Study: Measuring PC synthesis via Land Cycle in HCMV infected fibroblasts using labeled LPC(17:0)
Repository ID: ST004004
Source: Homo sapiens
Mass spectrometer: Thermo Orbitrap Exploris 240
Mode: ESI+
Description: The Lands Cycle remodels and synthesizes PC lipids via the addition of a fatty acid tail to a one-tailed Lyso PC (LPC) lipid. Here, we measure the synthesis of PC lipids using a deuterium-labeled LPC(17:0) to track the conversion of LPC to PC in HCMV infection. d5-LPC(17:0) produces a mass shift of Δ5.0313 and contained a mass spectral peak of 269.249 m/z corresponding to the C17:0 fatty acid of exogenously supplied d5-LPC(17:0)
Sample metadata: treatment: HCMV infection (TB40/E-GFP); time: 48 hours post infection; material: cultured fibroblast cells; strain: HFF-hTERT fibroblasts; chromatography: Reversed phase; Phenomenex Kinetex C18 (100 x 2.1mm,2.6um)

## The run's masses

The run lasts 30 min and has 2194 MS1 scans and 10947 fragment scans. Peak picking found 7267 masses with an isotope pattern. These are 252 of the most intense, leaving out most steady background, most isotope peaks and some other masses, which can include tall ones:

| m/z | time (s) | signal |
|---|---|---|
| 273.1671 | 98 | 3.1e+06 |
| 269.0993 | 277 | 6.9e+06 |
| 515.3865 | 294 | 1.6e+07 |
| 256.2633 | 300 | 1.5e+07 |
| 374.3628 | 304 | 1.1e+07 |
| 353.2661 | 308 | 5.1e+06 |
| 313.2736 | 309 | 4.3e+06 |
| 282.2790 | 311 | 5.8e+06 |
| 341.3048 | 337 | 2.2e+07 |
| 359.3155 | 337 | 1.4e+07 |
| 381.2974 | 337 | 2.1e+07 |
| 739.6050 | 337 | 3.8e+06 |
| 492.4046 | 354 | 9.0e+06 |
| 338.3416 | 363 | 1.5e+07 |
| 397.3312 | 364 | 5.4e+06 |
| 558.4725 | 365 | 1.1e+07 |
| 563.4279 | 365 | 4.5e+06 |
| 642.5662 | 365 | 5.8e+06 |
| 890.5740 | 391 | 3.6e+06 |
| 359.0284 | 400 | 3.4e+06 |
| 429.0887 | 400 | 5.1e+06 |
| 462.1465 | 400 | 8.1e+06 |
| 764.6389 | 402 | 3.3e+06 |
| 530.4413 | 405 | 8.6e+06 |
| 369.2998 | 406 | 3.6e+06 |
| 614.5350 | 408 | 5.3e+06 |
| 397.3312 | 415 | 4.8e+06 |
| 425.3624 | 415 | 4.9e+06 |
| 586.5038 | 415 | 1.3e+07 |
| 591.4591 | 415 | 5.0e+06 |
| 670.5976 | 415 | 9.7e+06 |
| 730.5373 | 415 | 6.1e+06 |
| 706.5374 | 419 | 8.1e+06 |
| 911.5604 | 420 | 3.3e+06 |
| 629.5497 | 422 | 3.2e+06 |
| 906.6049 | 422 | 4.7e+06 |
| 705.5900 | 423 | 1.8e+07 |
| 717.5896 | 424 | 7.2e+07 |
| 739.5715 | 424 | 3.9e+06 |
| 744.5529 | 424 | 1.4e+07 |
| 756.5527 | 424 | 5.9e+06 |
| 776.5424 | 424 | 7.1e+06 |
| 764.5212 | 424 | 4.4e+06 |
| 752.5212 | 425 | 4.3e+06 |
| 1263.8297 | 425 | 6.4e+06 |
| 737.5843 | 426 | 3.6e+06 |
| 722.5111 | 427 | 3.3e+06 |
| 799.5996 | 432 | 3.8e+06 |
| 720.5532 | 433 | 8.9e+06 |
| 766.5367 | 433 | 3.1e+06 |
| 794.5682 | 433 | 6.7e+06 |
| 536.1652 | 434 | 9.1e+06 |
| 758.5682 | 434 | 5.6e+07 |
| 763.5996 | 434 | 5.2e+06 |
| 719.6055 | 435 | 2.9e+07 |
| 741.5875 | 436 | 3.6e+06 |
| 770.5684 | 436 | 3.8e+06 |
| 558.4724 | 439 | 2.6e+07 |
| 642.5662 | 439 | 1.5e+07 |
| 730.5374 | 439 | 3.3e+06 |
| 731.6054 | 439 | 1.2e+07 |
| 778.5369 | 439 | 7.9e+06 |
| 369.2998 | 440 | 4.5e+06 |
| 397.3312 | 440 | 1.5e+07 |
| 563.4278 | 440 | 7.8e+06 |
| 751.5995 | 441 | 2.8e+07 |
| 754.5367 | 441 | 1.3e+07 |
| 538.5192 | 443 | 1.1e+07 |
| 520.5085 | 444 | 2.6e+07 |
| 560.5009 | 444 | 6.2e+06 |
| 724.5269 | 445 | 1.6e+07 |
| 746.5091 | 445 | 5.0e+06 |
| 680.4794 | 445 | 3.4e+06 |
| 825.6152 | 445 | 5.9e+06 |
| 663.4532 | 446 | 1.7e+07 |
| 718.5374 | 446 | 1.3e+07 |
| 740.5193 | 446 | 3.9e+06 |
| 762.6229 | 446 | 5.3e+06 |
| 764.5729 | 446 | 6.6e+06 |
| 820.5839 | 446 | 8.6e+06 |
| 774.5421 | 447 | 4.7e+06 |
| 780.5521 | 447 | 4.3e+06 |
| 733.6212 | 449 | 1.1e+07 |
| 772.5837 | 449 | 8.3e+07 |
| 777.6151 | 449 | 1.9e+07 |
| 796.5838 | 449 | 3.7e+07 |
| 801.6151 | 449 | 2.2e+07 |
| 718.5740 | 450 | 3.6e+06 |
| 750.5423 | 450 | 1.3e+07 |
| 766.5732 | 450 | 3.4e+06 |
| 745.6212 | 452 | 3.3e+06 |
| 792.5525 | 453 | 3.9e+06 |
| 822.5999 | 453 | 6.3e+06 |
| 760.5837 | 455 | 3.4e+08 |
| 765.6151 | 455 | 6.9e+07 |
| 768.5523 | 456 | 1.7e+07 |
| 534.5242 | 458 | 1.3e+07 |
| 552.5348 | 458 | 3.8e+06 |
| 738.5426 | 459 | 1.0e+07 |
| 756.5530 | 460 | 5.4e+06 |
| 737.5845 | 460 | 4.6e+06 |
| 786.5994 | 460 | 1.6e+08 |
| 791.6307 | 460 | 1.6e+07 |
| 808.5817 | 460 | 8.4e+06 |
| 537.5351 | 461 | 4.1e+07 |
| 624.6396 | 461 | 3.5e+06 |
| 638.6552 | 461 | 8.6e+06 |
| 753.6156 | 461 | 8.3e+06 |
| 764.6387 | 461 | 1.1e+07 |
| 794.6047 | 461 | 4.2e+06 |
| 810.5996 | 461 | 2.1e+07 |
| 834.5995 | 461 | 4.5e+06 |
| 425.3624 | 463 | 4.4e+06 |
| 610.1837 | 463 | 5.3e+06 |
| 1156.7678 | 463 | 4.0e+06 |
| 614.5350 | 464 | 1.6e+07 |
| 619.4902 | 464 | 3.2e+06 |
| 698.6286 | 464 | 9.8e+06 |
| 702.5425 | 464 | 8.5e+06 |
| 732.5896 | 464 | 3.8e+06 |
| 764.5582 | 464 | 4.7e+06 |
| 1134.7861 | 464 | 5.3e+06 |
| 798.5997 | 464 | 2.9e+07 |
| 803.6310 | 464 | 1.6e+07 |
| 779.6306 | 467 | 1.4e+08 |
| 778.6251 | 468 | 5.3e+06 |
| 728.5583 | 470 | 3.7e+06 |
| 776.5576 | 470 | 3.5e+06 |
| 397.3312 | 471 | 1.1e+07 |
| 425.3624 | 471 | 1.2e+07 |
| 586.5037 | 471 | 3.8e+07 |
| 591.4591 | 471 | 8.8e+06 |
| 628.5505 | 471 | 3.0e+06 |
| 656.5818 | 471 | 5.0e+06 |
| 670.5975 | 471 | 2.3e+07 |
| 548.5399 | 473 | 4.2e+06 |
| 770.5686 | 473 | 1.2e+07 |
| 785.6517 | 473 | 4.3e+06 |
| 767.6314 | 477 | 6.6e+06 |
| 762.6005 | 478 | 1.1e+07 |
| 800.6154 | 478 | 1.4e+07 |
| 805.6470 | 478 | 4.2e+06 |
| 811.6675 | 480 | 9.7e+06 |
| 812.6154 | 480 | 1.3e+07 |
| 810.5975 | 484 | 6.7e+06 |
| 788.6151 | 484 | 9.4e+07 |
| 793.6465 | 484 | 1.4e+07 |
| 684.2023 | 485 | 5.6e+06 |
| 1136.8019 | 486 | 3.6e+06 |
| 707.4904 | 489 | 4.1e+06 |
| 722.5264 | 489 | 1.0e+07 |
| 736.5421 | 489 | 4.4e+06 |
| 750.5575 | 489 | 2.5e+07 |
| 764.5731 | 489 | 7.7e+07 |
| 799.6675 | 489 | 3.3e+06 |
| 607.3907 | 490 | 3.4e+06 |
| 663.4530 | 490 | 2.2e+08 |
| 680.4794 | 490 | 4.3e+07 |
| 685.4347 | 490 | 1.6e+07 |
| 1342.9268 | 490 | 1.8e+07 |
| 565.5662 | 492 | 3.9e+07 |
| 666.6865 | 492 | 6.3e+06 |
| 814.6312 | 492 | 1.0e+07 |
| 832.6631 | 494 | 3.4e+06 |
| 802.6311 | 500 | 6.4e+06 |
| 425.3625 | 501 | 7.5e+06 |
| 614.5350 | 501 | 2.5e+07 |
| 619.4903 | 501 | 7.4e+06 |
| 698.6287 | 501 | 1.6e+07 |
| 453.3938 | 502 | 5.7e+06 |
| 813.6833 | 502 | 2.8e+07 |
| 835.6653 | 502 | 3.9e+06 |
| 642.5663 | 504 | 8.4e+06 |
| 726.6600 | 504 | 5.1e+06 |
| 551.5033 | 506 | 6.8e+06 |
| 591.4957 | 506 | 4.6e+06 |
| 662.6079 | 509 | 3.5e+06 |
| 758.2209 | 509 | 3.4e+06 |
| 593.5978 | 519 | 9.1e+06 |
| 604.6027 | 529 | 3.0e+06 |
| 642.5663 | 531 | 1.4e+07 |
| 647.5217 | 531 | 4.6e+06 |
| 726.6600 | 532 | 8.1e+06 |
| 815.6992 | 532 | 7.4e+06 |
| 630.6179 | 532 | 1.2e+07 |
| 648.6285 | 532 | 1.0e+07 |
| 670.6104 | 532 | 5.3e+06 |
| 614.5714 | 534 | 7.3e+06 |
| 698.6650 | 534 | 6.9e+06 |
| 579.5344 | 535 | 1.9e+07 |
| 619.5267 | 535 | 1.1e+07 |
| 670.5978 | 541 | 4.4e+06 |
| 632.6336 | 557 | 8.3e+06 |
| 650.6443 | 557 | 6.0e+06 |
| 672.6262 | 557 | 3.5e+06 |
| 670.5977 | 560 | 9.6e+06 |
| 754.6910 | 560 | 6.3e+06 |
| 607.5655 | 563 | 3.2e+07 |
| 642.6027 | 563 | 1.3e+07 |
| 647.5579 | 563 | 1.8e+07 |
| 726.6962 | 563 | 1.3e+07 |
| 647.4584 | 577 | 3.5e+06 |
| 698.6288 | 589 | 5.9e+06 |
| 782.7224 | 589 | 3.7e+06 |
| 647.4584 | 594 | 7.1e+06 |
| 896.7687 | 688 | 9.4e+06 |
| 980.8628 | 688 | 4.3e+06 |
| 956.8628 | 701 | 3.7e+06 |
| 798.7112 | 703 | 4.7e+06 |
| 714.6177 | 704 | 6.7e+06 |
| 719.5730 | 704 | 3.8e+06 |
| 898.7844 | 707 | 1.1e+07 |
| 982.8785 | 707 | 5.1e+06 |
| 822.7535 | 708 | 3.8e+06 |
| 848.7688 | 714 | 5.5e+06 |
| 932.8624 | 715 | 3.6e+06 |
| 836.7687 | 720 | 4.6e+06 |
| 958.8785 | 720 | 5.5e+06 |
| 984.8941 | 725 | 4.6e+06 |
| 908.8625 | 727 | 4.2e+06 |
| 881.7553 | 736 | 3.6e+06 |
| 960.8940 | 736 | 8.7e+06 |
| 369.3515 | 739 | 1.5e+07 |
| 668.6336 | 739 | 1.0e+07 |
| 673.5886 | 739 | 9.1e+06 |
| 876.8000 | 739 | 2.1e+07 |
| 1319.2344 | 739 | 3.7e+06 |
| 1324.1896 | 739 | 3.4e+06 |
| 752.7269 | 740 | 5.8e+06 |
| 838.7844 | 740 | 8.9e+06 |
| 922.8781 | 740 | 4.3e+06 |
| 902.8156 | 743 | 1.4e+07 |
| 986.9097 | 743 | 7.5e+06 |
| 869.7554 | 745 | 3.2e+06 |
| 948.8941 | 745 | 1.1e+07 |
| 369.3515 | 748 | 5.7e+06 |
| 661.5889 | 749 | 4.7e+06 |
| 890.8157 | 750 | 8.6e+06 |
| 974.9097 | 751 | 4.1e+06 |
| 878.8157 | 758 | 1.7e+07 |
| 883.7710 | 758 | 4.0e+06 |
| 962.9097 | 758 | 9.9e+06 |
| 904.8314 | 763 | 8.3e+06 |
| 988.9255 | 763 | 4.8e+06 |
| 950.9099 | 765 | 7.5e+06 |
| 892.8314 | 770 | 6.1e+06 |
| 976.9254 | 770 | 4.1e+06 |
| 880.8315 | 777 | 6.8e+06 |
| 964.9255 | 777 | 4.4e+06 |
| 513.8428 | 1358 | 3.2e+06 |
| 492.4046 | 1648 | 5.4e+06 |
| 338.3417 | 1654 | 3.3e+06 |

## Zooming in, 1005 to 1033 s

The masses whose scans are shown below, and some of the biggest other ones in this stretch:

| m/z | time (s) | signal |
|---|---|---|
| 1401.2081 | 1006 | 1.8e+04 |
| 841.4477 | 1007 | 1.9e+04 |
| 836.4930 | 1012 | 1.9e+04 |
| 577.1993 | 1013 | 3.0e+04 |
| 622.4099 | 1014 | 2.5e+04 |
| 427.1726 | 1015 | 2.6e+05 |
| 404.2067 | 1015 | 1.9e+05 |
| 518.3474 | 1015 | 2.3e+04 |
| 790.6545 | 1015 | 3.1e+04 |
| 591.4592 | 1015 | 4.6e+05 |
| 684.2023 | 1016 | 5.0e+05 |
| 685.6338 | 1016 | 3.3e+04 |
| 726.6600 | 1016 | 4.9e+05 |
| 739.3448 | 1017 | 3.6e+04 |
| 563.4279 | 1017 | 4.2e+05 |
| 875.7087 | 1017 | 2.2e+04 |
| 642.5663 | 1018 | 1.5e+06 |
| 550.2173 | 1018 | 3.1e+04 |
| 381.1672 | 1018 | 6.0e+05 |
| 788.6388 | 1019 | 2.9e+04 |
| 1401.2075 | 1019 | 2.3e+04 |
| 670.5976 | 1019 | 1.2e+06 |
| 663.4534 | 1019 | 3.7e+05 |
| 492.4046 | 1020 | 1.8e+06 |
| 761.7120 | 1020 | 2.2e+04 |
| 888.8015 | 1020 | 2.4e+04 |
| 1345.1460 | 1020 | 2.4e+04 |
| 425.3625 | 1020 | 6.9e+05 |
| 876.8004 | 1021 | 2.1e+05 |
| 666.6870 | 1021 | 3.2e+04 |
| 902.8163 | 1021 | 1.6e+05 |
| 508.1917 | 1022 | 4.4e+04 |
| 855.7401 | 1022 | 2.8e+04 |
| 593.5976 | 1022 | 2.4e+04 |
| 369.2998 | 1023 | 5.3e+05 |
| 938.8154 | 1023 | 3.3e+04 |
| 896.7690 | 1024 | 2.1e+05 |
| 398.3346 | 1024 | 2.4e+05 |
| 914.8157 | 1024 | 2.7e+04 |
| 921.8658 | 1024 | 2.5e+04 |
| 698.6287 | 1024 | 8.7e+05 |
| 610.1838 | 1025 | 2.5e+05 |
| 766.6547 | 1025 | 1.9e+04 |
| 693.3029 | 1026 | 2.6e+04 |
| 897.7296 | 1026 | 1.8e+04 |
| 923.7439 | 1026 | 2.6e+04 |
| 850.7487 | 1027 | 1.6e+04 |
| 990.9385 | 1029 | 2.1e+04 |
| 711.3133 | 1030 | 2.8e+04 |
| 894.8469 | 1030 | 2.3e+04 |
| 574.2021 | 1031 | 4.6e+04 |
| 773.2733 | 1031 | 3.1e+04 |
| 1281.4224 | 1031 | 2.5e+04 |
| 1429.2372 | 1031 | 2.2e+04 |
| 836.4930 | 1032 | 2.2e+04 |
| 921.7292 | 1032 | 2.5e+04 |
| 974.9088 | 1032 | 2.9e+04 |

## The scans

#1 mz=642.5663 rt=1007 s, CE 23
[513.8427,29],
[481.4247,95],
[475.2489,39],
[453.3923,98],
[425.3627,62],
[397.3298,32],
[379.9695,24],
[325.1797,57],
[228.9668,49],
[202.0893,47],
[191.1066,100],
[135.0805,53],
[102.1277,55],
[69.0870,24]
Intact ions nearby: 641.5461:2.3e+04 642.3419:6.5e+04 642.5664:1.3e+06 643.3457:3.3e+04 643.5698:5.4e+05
The ion is C38H76NO6+. Estimated probability 1.00. Class: Glycerolipids.
Peak formulas, by exact mass: 481.4247 C30H57O4+; 453.3923 C28H53O4+; 425.3627 C26H49O4+; 191.1066 C12H15O2+; 135.0805 C9H11O+

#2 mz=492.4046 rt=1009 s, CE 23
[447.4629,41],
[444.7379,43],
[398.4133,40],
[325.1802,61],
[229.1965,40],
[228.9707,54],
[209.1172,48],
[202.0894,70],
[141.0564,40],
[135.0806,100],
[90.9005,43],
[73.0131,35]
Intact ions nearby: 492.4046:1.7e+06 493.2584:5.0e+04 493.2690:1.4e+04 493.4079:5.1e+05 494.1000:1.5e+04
Ion formula probably C30H54NO4+. This scan alone may not settle the call.

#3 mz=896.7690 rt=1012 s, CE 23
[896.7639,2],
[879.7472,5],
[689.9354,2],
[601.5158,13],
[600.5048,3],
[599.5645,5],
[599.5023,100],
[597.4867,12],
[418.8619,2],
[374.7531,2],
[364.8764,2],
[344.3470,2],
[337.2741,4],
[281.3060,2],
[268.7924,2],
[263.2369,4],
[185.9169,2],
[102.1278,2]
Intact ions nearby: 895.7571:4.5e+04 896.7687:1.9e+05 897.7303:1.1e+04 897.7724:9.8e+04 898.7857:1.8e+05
[M+NH4]+ of TG 54:6, C57H98O6 (rule-based lipid annotation).
Peak formulas, by exact mass: 896.7639 C57H102NO6+ precursor; 599.5023 C39H67O4+; 597.4867 C39H65O4+; 263.2369 C18H31O+

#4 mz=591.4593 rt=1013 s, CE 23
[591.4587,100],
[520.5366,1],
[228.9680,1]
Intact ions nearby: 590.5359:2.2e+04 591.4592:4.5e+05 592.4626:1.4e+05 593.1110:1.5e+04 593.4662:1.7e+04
The ion is C34H64NaO6+. This ion alone may not settle the call.

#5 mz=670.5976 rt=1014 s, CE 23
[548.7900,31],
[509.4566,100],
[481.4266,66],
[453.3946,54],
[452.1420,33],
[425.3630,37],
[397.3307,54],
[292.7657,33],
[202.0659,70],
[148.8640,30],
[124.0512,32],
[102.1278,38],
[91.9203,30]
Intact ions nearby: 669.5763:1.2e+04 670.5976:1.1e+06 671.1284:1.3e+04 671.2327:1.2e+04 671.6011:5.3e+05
The ion is C40H80NO6+. Estimated probability 0.99. Class: Glycerolipids.
Peak formulas, by exact mass: 509.4566 C32H61O4+; 453.3946 C28H53O4+; 425.3630 C26H49O4+; 397.3307 C24H45O4+; 124.0512 C7H8O2+•

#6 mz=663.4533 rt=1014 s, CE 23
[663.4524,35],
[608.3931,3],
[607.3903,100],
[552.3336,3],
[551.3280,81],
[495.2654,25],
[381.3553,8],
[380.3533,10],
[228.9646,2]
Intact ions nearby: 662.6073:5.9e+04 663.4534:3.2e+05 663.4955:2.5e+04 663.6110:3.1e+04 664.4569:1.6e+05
Likely Tris(2,4-di-tert-butylphenyl)phosphate, CC(C)(C)c1ccc(OP(=O)(Oc2ccc(C(C)(C)C)cc2C(C)(C)C)Oc2ccc(C(C)(C)C)cc2C(C)(C)C)c(C(C)(C)C)c1 (C42H63O4P, [M+H]+). Estimated probability 0.78.
Structure candidates for C42H63O4P [M+H]+, most likely first: Tris(2,4-di-tert-butylphenyl)phosphate, CC(C)(C)c1ccc(OP(=O)(Oc2ccc(C(C)(C)C)cc2C(C)(C)C)Oc2ccc(C(C)(C)C)cc2C(C)(C)C)c(C(C)(C)C)c1: 0.78; none of these: 0.22
Peak formulas, by exact mass: 663.4524 C42H64O4P+ precursor; 607.3903 C38H56O4P+ loss of C4H8; 551.3280 C34H48O4P+; 495.2654 C30H40O4P+

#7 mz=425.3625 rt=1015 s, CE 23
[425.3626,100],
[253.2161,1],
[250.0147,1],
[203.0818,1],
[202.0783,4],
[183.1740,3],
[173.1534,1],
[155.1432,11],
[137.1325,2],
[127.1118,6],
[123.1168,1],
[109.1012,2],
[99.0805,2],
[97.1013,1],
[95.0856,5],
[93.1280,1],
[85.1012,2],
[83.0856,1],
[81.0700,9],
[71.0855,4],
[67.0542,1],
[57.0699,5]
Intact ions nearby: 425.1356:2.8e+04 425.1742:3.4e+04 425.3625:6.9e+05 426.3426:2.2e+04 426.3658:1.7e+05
The ion is C26H49O4+. Possibly formed in the source. Estimated probability 1.00.
Peak formulas, by exact mass: 425.3626 C26H49O4+ precursor; 253.2161 C16H29O2+; 183.1740 C12H23O+; 173.1534 C10H21O2+; 155.1432 C10H19O+; 137.1325 C10H17+; 127.1118 C8H15O+; 123.1168 C9H15+; 109.1012 C8H13+; 99.0805 C6H11O+; 97.1013 C7H13+; 95.0856 C7H11+; 85.1012 C6H13+; 83.0856 C6H11+; 81.0700 C6H9+; 71.0855 C5H11+; 67.0542 C5H7+; 57.0699 C4H9+

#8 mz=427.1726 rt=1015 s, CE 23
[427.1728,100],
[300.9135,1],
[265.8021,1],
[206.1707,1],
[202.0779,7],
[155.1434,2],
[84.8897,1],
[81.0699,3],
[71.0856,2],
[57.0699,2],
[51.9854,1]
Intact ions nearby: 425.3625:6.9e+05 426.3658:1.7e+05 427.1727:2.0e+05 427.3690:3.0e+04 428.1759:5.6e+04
Ion formula probably C22H28NaO7+. This ion alone may not settle the call. Estimated probability 0.64.
Peak formulas, by exact mass: 427.1728 C22H28NaO7+ precursor; 202.0779 C16H10+•; 155.1434 C10H19O+; 81.0699 C6H9+; 71.0856 C5H11+; 57.0699 C4H9+

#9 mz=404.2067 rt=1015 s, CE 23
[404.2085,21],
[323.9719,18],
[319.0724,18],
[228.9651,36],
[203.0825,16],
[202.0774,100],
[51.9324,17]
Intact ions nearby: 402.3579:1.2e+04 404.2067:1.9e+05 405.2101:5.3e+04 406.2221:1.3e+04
Ion formula probably C22H30NO6+. This scan alone may not settle the call.

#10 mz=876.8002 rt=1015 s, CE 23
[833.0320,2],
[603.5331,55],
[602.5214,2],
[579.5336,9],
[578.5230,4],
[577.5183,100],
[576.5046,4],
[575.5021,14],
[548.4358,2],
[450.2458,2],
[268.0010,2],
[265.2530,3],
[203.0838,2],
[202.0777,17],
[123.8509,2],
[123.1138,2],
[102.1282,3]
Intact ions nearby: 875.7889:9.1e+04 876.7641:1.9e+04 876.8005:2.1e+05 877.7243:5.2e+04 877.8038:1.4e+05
Level 3: TG 52:2 | C55H102O6 | [M+NH4]+.
Peak formulas, by exact mass: 603.5331 C39H71O4+; 579.5336 C37H71O4+; 577.5183 C37H69O4+; 575.5021 C37H67O4+

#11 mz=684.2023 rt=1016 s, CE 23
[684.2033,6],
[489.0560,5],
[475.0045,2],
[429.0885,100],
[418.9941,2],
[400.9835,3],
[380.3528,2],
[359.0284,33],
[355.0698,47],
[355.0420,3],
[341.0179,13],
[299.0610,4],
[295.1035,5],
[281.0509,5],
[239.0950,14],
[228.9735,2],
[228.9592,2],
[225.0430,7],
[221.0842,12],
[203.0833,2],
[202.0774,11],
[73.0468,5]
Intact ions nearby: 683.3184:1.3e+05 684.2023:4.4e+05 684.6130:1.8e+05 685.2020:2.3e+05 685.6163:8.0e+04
Likely siloxane background ion. Estimated probability 0.95.

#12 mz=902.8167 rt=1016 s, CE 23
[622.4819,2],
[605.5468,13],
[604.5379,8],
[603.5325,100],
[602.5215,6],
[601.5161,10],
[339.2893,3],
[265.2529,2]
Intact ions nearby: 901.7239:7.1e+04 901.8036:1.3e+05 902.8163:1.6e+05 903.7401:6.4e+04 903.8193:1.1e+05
Lipid: TG 54:3 (C57H104O6, [M+NH4]+). Sum composition; the individual chains are not resolved.

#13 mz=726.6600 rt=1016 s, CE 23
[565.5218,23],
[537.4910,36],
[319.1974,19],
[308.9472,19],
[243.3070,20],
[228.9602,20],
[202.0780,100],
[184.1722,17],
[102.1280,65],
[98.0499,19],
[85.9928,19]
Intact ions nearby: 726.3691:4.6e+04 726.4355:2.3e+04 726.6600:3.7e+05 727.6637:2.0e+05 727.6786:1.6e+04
Ion formula probably C44H88NO6+. This scan alone may not settle the call.

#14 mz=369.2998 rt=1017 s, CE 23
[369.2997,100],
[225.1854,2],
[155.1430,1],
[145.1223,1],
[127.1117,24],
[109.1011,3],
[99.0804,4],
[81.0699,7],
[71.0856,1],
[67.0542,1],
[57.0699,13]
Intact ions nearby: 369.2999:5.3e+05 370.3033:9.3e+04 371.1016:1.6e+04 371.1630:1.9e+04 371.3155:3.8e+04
The ion is C22H41O4+. Estimated probability 1.00. Class: Fatty Acyls. Possibly formed in the source.
Peak formulas, by exact mass: 369.2997 C22H41O4+ precursor; 225.1854 C14H25O2+; 155.1430 C10H19O+; 127.1117 C8H15O+; 109.1011 C8H13+; 99.0804 C6H11O+; 81.0699 C6H9+; 71.0856 C5H11+; 57.0699 C4H9+

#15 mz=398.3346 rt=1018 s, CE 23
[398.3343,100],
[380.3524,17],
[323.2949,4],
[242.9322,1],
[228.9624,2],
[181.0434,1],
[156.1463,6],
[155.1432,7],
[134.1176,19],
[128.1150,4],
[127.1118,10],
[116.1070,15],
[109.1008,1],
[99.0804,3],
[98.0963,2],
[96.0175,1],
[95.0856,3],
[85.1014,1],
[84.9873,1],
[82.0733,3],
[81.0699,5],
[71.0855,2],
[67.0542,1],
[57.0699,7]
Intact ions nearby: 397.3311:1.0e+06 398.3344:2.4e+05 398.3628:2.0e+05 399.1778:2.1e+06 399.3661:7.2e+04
The ion is C24H45O4+. What was isolated is the M+1 isotope of that ion.

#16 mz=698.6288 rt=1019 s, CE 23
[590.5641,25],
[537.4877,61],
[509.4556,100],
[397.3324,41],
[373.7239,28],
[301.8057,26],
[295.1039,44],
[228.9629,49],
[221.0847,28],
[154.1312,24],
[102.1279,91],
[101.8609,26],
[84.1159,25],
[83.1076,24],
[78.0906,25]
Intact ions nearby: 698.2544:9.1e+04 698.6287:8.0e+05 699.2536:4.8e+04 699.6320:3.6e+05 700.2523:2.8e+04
The ion is C42H84NO6+. Estimated probability 1.00.
Peak formulas, by exact mass: 537.4877 C34H65O4+; 509.4556 C32H61O4+; 397.3324 C24H45O4+

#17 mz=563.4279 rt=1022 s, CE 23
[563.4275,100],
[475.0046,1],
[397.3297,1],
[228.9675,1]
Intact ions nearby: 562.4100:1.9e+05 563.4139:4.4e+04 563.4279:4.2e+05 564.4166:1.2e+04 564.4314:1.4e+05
Ion formula probably C32H60NaO6+.

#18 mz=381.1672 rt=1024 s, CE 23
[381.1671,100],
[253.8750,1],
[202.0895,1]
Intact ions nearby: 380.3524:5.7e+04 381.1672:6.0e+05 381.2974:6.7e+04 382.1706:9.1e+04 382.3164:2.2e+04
Ion formula probably C21H26NaO5+. This ion alone may not settle the call.

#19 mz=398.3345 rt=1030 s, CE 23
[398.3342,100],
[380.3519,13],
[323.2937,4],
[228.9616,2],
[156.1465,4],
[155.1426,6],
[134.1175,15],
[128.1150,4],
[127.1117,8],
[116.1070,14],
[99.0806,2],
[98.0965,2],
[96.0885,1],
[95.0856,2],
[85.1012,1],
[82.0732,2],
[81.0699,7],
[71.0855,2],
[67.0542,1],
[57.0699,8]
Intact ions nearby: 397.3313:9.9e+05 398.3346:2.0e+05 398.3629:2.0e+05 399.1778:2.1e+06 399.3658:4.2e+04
The ion is C24H45O4+. What was isolated is the M+1 isotope of that ion. The spectrum may be mixed.

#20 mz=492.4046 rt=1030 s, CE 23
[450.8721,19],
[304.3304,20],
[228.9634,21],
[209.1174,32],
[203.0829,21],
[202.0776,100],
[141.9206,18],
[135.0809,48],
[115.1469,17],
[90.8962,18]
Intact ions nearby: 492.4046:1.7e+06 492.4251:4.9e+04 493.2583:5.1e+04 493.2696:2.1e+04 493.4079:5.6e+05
Ion formula probably C30H54NO4+. This scan alone may not settle the call.

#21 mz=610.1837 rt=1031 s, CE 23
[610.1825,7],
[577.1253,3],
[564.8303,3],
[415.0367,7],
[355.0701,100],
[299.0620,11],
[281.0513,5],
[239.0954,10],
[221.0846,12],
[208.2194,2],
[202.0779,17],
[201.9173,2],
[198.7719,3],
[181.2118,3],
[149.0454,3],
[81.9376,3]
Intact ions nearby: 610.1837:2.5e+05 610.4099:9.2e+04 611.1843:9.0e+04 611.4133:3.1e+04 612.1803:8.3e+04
Likely siloxane background ion. Estimated probability 0.95.

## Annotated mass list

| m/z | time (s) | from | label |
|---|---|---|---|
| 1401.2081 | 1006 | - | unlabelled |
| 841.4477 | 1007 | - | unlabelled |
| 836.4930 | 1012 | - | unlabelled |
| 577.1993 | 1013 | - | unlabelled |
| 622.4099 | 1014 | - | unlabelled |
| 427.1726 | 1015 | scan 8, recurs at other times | tentatively C22H28NaO7+ (perhaps background, or a peak's tail) |
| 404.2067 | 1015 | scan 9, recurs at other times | tentatively C22H30NO6+ (perhaps background, or a peak's tail) |
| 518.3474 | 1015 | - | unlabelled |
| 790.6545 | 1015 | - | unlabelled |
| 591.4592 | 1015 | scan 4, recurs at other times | probably C34H64NaO6+ (perhaps background, or a peak's tail) |
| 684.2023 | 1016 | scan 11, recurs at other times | probably a siloxane background ion (perhaps background, or a peak's tail) |
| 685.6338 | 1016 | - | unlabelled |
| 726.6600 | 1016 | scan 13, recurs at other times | tentatively C44H88NO6+ (perhaps background, or a peak's tail) |
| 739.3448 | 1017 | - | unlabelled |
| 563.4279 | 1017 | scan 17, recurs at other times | tentatively C32H60NaO6+ (perhaps background, or a peak's tail) |
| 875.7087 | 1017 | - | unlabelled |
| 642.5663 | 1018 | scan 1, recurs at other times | C38H76NO6+ (perhaps background, or a peak's tail) |
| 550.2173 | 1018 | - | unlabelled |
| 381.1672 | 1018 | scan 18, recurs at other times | tentatively C21H26NaO5+ (perhaps background, or a peak's tail) |
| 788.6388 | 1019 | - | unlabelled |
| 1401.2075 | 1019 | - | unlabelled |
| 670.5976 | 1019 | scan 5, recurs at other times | C40H80NO6+ (perhaps background, or a peak's tail) |
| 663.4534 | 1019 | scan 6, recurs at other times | likely Tris(2,4-di-tert-butylphenyl)phosphate, C42H63O4P [M+H]+, usually a lab contaminant (perhaps background, or a peak's tail) |
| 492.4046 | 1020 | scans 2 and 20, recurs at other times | tentatively C30H54NO4+ (perhaps background, or a peak's tail) |
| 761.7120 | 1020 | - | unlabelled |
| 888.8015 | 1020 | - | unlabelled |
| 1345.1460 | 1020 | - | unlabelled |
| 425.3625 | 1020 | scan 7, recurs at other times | C26H49O4+ (perhaps background, or a peak's tail) |
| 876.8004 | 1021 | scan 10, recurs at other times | TG 52:2, C55H102O6 [M+NH4]+ (perhaps background, or a peak's tail) |
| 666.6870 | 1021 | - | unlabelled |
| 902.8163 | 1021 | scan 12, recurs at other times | TG 54:3, C57H104O6 [M+NH4]+ (perhaps background, or a peak's tail) |
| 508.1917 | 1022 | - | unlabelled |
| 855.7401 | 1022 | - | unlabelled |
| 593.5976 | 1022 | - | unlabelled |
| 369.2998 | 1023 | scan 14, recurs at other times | C22H41O4+ (perhaps background, or a peak's tail) |
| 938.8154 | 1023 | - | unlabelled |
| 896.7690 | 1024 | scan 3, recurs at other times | TG 54:6, C57H98O6 [M+NH4]+ (perhaps background, or a peak's tail) |
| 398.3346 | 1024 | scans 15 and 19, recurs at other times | perhaps an isotope peak of C24H45O4+ (perhaps background, or a peak's tail) |
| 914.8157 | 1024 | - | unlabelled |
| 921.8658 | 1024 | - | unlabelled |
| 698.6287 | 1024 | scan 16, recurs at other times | C42H84NO6+ (perhaps background, or a peak's tail) |
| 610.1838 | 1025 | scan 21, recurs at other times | probably a siloxane background ion (perhaps background, or a peak's tail) |
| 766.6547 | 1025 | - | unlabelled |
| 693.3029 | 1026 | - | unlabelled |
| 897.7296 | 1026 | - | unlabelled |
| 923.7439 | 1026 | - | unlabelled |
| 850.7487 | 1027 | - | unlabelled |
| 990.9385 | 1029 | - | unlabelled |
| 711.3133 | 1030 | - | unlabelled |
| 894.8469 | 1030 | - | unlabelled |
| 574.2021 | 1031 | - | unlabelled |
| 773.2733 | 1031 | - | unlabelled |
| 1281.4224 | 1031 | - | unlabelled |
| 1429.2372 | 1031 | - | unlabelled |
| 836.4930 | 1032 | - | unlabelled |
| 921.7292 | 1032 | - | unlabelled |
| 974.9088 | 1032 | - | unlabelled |